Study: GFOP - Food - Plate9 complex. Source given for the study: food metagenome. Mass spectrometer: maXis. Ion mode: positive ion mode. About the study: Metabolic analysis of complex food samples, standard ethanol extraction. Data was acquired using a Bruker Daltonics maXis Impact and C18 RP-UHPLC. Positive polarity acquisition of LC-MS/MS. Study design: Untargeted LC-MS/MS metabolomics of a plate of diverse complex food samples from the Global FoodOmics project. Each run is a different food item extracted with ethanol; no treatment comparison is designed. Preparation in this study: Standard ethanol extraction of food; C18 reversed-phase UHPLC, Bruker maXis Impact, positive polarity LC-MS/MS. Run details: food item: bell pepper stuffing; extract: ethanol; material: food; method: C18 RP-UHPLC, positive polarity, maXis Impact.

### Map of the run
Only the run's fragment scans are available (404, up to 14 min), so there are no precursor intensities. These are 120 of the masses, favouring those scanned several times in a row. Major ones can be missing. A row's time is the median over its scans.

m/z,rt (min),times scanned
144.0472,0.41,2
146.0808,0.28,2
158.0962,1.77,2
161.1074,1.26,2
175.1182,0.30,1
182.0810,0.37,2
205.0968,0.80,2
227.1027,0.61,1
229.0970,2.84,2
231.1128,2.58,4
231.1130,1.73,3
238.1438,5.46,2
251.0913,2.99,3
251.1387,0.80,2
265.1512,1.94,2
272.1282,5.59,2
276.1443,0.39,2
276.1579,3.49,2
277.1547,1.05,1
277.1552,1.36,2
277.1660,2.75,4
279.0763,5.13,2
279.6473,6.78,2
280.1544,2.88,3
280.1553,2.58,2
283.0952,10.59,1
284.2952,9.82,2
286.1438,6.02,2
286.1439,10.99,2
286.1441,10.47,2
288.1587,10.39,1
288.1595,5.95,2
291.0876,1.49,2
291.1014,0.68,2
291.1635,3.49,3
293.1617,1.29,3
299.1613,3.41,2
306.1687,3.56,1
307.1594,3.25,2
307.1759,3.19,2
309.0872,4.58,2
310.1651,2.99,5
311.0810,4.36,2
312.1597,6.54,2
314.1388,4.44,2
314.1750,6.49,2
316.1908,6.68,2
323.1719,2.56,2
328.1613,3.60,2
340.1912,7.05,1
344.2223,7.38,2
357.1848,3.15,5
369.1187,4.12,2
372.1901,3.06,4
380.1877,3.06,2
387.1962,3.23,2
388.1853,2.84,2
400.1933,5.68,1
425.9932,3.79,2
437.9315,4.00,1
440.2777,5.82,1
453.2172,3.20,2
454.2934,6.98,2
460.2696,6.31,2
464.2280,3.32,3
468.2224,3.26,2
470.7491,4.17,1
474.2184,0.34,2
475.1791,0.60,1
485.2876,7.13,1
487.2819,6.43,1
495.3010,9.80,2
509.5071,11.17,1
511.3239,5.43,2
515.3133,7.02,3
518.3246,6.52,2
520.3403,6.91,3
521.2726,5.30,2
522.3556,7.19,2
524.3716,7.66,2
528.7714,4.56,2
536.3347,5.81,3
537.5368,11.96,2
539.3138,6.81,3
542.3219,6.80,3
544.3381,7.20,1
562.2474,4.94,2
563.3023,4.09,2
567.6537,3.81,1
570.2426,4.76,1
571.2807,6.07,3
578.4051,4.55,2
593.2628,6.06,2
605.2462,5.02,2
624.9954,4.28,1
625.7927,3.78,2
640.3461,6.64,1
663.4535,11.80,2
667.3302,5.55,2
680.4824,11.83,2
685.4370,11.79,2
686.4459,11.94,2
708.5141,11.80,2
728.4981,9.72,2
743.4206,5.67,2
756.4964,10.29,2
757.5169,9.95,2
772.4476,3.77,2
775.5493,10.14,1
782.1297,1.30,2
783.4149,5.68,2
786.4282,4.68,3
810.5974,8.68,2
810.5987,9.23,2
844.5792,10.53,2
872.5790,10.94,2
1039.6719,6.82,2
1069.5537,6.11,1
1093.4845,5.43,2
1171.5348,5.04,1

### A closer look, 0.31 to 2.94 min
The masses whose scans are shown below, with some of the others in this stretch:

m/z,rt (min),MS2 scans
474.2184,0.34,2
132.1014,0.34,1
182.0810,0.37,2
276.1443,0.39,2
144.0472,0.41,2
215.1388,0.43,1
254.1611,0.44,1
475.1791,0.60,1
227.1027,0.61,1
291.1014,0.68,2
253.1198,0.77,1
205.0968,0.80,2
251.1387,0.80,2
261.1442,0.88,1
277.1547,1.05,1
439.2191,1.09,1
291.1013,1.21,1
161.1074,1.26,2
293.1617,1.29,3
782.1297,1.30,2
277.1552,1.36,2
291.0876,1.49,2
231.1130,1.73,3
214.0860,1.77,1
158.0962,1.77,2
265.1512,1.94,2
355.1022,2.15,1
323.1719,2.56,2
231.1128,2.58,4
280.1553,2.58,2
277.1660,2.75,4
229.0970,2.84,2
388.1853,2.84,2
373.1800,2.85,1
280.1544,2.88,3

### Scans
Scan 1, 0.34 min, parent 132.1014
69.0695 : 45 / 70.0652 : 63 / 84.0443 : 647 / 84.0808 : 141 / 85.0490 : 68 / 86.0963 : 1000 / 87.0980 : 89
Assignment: Neutral losses: CH2O2 to 86.0963. [M+H]+ of C6H13NO2; a weak lead is Leucine, CC(C)CC(N)C(=O)O or something close to it. Confidence 0.62. Class: Carboxylic acids and derivatives.

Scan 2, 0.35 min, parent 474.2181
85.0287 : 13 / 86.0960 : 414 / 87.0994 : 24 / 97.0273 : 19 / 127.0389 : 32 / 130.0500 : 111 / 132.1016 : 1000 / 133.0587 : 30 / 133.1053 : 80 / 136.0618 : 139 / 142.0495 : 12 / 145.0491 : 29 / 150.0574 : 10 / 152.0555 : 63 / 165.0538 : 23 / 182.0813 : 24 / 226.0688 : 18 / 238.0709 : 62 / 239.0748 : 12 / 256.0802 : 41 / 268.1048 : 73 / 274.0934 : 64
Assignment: Fragments with one fitting formula: 132.1016 C6H14NO2+, 130.0500 C5H8NO3+, 86.0960 C5H12N+. Commonly read as 86.0960 (leucine or isoleucine immonium), though other structures fit.

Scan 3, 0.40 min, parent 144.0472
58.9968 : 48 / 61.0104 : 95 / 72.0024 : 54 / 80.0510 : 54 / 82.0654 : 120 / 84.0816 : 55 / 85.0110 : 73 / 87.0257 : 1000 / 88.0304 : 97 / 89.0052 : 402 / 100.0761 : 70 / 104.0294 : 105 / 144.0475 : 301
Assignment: C6H10NOS+; most likely C6H9NOS as [M+H]+. No structure assigned. Confidence 0.84.

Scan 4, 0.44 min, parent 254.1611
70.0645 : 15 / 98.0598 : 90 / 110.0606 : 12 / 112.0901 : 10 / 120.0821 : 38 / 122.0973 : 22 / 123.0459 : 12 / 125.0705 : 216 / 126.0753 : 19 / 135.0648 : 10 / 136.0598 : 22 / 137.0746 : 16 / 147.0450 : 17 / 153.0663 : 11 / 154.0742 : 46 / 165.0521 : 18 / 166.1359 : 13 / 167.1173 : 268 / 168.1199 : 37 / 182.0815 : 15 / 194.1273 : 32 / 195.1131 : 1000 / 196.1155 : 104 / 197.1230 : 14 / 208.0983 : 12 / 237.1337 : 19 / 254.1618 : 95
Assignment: [M+H]+ of C11H19N5O2; a weak lead is Verpacamide A, NC(N)=NCCCC1NC(=O)C2CCCN2C1=O or something close to it. Confidence 0.68. Class: Carboxylic acids and derivatives.

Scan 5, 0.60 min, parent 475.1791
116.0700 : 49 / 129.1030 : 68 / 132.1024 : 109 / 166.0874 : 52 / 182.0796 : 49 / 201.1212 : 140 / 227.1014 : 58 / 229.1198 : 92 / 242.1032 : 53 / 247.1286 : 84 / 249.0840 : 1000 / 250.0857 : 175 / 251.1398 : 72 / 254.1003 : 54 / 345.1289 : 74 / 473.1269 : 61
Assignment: Ion formula probably C20H28N4NaO8+. Confidence 0.77.

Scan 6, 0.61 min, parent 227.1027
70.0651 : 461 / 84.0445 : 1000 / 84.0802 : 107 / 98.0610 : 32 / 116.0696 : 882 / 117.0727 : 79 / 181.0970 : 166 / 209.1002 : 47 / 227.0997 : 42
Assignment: [M+H]+, C10H14N2O4, O=C1CCC(C(=O)N2CCCC2C(=O)O)N1, PyroGlu-Pro [level 2]. (Organic acids and derivatives > Carboxylic acids and derivatives)

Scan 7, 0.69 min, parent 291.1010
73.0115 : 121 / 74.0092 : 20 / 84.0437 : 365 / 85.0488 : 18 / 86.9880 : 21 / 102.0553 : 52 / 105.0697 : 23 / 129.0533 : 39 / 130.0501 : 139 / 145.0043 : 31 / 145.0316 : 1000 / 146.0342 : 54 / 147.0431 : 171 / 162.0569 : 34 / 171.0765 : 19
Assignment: Tentatively Glutamyl-S-allylcysteine, C=CCSCC(NC(=O)CCC(N)C(=O)O)C(=O)O (C11H18N2O5S, [M+H]+). Confidence 0.66. Class: Carboxylic acids and derivatives.
Possible structures for C11H18N2O5S [M+H]+ (probability):
- 0.66 Glutamyl-S-allylcysteine, C=CCSCC(NC(=O)CCC(N)C(=O)O)C(=O)O
- 0.34 none of these

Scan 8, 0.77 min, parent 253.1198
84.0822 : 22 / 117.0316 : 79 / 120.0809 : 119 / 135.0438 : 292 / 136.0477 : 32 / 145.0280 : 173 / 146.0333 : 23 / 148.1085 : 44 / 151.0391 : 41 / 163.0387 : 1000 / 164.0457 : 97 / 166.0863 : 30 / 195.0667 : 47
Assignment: Likely Ser-phe, NC(CO)C(=O)NC(Cc1ccccc1)C(=O)O or a close isomer (C12H16N2O4, [M+H]+). Confidence 0.78. Class: Carboxylic acids and derivatives.
Possible structures for C12H16N2O4 [M+H]+ (probability):
- 0.42 Ser-phe, NC(CO)C(=O)NC(Cc1ccccc1)C(=O)O
- 0.58 none of these

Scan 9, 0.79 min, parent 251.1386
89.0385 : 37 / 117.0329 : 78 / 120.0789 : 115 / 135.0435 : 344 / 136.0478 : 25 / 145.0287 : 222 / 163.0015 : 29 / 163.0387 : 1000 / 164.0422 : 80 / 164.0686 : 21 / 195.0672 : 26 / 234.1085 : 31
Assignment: Likely Caffeoyl putrescin, NCCCCNC(=O)C=Cc1ccc(O)c(O)c1 (C13H18N2O3, [M+H]+). Confidence 0.88. Class: Cinnamic acids and derivatives.
Possible structures for C13H18N2O3 [M+H]+ (probability):
- 0.88 Caffeoyl putrescin, NCCCCNC(=O)C=Cc1ccc(O)c(O)c1
- 0.12 none of these

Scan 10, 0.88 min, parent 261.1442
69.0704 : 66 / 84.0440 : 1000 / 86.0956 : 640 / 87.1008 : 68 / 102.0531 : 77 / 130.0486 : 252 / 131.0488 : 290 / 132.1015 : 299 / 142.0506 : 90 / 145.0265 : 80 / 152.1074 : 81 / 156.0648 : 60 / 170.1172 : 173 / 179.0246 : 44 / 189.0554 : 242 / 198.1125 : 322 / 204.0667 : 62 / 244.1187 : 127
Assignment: Neutral losses: C5H7NO3 to 132.1015. Likely gamma-Glutamylleucine, CC(C)CC(NC(=O)CCC(N)C(=O)O)C(=O)O or a close isomer (C11H20N2O5, [M+H]+). Confidence 0.88. Class: Carboxylic acids and derivatives.
Possible structures for C11H20N2O5 [M+H]+ (probability):
- 0.46 gamma-Glutamylleucine, CC(C)CC(NC(=O)CCC(N)C(=O)O)C(=O)O
- 0.05 gamma-Glu-Ile, CCC(C)C(NC(=O)CCC(N)C(=O)O)C(=O)O
- 0.04 CC(C)CC(NC(CCC(N)=O)C(=O)O)C(=O)O
- 0.03 Glu-Leu, CC(C)CC(NC(=O)C(N)CCC(=O)O)C(=O)O
- 0.42 none of these

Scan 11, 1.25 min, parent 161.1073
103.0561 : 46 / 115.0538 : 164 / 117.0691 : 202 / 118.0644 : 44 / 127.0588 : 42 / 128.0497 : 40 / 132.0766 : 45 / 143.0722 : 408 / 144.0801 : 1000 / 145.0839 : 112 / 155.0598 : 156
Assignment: Neutral losses: NH3 to 144.0801. Likely Tryptamine, NCCc1c[nH]c2ccccc12 (C10H12N2, [M+H]+). Confidence 0.83. Class: Indoles and derivatives.
Possible structures for C10H12N2 [M+H]+ (probability):
- 0.83 Tryptamine, NCCc1c[nH]c2ccccc12
- 0.17 none of these

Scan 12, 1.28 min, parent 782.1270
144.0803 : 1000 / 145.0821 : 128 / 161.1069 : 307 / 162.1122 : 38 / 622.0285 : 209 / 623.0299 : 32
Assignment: Fragments with one fitting formula: 161.1069 C10H13N2+, 144.0803 C10H10N+.

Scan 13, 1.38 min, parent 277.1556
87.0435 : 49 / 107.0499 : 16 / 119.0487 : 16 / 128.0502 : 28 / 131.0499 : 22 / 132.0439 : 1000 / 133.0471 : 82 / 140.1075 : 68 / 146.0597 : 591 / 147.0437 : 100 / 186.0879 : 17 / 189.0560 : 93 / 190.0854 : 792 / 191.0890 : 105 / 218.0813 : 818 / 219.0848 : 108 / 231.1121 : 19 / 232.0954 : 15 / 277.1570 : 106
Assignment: Neutral losses: C3H9N to 218.0813. Ion formula probably C15H21N2O3+. Confidence 0.81.
Possible structures for C15H21N2O3 [M]+ (probability):
- 0.13 C[N+](C)(C)CCOC(=O)CC1C(=O)Nc2ccccc21 (in silico)
- 0.87 none of these

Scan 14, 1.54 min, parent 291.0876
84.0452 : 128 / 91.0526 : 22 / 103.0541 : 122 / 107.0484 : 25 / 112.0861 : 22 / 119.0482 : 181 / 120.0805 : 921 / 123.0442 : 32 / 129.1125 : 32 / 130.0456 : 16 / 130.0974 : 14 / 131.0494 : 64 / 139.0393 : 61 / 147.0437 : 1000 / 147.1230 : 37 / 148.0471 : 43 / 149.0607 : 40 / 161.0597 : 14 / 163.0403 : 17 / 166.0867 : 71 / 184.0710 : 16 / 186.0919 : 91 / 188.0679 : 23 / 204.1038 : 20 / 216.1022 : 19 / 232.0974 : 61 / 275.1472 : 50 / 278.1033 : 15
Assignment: Fragments with one fitting formula: 120.0805 C8H10N+, 103.0541 C8H7+. Commonly read as 120.0805 (phenylalanine immonium), though other structures fit.

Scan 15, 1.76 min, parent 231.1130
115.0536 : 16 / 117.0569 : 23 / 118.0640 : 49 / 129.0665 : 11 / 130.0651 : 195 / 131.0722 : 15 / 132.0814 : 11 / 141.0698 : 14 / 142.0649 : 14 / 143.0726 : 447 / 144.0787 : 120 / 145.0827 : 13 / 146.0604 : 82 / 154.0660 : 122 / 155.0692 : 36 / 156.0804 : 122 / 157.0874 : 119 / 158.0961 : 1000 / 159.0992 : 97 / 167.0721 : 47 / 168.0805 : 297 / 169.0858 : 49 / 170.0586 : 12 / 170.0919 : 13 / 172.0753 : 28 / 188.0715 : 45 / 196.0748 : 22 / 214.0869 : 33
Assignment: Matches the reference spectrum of Tetrahydroharman-3-carboxylic acid. Formula C13H14N2O2, ion [M+H]+, structure CC1NC(C(=O)O)Cc2c1[nH]c1ccccc21. Belongs to Harmala alkaloids.

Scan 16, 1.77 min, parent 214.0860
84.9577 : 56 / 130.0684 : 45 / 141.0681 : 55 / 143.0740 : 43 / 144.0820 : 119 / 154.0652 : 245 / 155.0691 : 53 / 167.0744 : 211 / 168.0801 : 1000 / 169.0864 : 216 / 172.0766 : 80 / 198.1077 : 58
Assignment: Appears at about the same time as scan 15, and together they fit one molecule, C13H14N2O2, as [M+H]+ there and [M+H-NH3]+ here. From this scan alone: Neutral losses: CH2O2 to 168.0801, C2H4O2 to 154.0652. Fragments with one fitting formula: 154.0652 C11H8N+. Formula candidates: C13H12NO2+, score 0.87. Top candidate: [M+H]+ of C13H11NO2.

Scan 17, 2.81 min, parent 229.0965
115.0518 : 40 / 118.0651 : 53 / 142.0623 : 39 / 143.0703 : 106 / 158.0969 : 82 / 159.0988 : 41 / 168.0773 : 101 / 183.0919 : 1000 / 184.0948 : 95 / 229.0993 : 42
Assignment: Tentatively CC1=NC(C(=O)O)Cc2c1[nH]c1ccccc21 (C13H12N2O2, [M+H]+). A better scan would help confirm this. Confidence 0.53.
Possible structures for C13H12N2O2 [M+H]+ (probability):
- 0.53 CC1=NC(C(=O)O)Cc2c1[nH]c1ccccc21
- 0.47 none of these

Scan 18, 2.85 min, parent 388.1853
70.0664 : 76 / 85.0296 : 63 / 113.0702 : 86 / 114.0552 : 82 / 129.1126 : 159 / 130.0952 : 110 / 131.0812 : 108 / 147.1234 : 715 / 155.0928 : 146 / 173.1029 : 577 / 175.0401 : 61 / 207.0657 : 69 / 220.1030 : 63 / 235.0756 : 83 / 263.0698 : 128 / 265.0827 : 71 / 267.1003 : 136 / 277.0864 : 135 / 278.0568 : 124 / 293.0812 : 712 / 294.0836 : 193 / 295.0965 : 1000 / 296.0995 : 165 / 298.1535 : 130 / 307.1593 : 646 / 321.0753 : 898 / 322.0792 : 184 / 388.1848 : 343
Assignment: Fragments with one fitting formula: 173.1029 C6H13N4O2+, 147.1234 C5H15N4O+, 131.0812 C5H11N2O2+, 129.1126 C5H13N4+, 113.0702 C5H9N2O+.

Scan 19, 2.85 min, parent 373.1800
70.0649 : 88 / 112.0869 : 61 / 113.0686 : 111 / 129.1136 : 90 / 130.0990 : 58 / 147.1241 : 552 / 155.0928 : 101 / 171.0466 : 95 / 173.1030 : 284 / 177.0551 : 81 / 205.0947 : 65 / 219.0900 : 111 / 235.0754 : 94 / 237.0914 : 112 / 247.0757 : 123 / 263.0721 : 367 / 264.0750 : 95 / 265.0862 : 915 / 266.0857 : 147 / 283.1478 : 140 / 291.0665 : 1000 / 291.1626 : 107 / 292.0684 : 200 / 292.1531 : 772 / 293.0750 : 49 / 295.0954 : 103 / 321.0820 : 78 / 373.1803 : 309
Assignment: Fragments with one fitting formula: 173.1030 C6H13N4O2+, 147.1241 C5H15N4O+, 112.0869 C5H10N3+, 70.0649 C4H8N+.

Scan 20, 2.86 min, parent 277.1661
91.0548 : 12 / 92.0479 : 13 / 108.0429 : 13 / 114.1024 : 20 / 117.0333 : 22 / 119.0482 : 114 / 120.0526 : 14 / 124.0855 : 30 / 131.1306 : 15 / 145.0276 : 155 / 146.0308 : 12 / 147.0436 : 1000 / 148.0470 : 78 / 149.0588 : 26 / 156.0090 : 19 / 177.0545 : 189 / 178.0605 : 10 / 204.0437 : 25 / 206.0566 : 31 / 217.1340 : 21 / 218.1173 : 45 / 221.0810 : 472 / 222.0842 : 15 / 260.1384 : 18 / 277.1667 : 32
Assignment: Tentatively Coumaroyl agmatine, NC(N)=NCCCCNC(=O)C=Cc1ccc(O)cc1 (C14H20N4O2, [M+H]+). Confidence 0.67. Class: Cinnamic acids and derivatives.
Possible structures for C14H20N4O2 [M+H]+ (probability):
- 0.67 Coumaroyl agmatine, NC(N)=NCCCCNC(=O)C=Cc1ccc(O)cc1
- 0.33 none of these

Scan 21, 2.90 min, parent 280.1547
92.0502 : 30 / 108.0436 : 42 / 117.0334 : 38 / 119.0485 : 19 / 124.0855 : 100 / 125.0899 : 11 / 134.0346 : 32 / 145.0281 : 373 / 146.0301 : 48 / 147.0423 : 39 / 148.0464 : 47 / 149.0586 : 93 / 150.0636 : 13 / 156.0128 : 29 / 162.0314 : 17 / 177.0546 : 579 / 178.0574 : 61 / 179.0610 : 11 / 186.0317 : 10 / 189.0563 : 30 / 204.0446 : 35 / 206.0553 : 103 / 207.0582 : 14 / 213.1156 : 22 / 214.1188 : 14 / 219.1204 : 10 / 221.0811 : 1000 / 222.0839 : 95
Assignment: Neutral losses: C3H9N to 221.0811. Likely Feruloylcholine, COc1cc(C=CC(=O)OCC[N+](C)(C)C)ccc1O (C15H22NO4, [M]+). Confidence 0.76. Class: Cinnamic acids and derivatives.
Possible structures for C15H22NO4 [M]+ (probability):
- 0.76 Feruloylcholine, COc1cc(C=CC(=O)OCC[N+](C)(C)C)ccc1O
- 0.05 COc1ccc(C=CC(=O)OCC[N+](C)(C)C)cc1O
- 0.19 none of these

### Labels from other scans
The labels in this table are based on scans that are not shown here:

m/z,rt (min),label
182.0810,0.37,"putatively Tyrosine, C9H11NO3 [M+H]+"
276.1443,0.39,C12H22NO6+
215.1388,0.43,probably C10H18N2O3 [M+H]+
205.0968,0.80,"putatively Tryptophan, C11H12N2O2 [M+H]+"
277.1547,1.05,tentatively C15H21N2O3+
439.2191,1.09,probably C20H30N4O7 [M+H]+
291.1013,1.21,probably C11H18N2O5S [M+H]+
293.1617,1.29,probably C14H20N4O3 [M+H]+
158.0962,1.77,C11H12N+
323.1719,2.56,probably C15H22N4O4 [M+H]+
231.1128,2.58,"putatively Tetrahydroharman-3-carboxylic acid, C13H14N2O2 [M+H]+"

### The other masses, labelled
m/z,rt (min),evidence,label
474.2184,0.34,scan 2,unlabelled
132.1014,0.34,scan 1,"tentatively Leucine or an isomer, C6H13NO2 [M+H]+"
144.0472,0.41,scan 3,probably C6H9NOS [M+H]+
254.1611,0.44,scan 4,"tentatively Verpacamide A or an isomer, C11H19N5O2 [M+H]+"
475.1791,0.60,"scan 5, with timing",probably [2M+Na]+ of the molecule that gives 227.1027 (putatively PyroGlu-Pro)
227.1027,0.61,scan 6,"putatively PyroGlu-Pro, C10H14N2O4 [M+H]+"
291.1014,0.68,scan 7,"tentatively Glutamyl-S-allylcysteine, C11H18N2O5S [M+H]+"
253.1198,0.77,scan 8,"likely Ser-phe or an isomer, C12H16N2O4 [M+H]+"
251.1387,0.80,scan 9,"likely Caffeoyl putrescin, C13H18N2O3 [M+H]+"
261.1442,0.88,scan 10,"likely gamma-Glutamylleucine or an isomer, C11H20N2O5 [M+H]+"
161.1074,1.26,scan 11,"likely Tryptamine, C10H12N2 [M+H]+"
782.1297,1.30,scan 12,unlabelled
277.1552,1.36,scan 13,tentatively C15H21N2O3+
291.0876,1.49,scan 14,unlabelled
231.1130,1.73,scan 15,"putatively Tetrahydroharman-3-carboxylic acid, C13H14N2O2 [M+H]+"
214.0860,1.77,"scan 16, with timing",probably [M+H-NH3]+ of the molecule that gives 231.1130 (putatively Tetrahydroharman-3-carboxylic acid)
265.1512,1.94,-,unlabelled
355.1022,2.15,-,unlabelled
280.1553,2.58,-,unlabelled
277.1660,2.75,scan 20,"tentatively Coumaroyl agmatine, C14H20N4O2 [M+H]+"
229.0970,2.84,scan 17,"tentatively CC1=NC(C(=O)O)Cc2c1[nH]c1ccccc21, C13H12N2O2 [M+H]+"
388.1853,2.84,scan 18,unlabelled
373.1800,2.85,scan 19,unlabelled
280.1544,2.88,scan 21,"likely Feruloylcholine, C15H22NO4 [M]+"

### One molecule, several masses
- At 0.61 min, 2 masses probably come from one molecule, putatively PyroGlu-Pro (C10H14N2O4): 227.1027 [M+H]+ and 475.1791 [2M+Na]+.
- At 1.73 min, 2 masses probably come from one molecule, putatively Tetrahydroharman-3-carboxylic acid (C13H14N2O2): 231.1130 [M+H]+ and 214.0860 [M+H-NH3]+.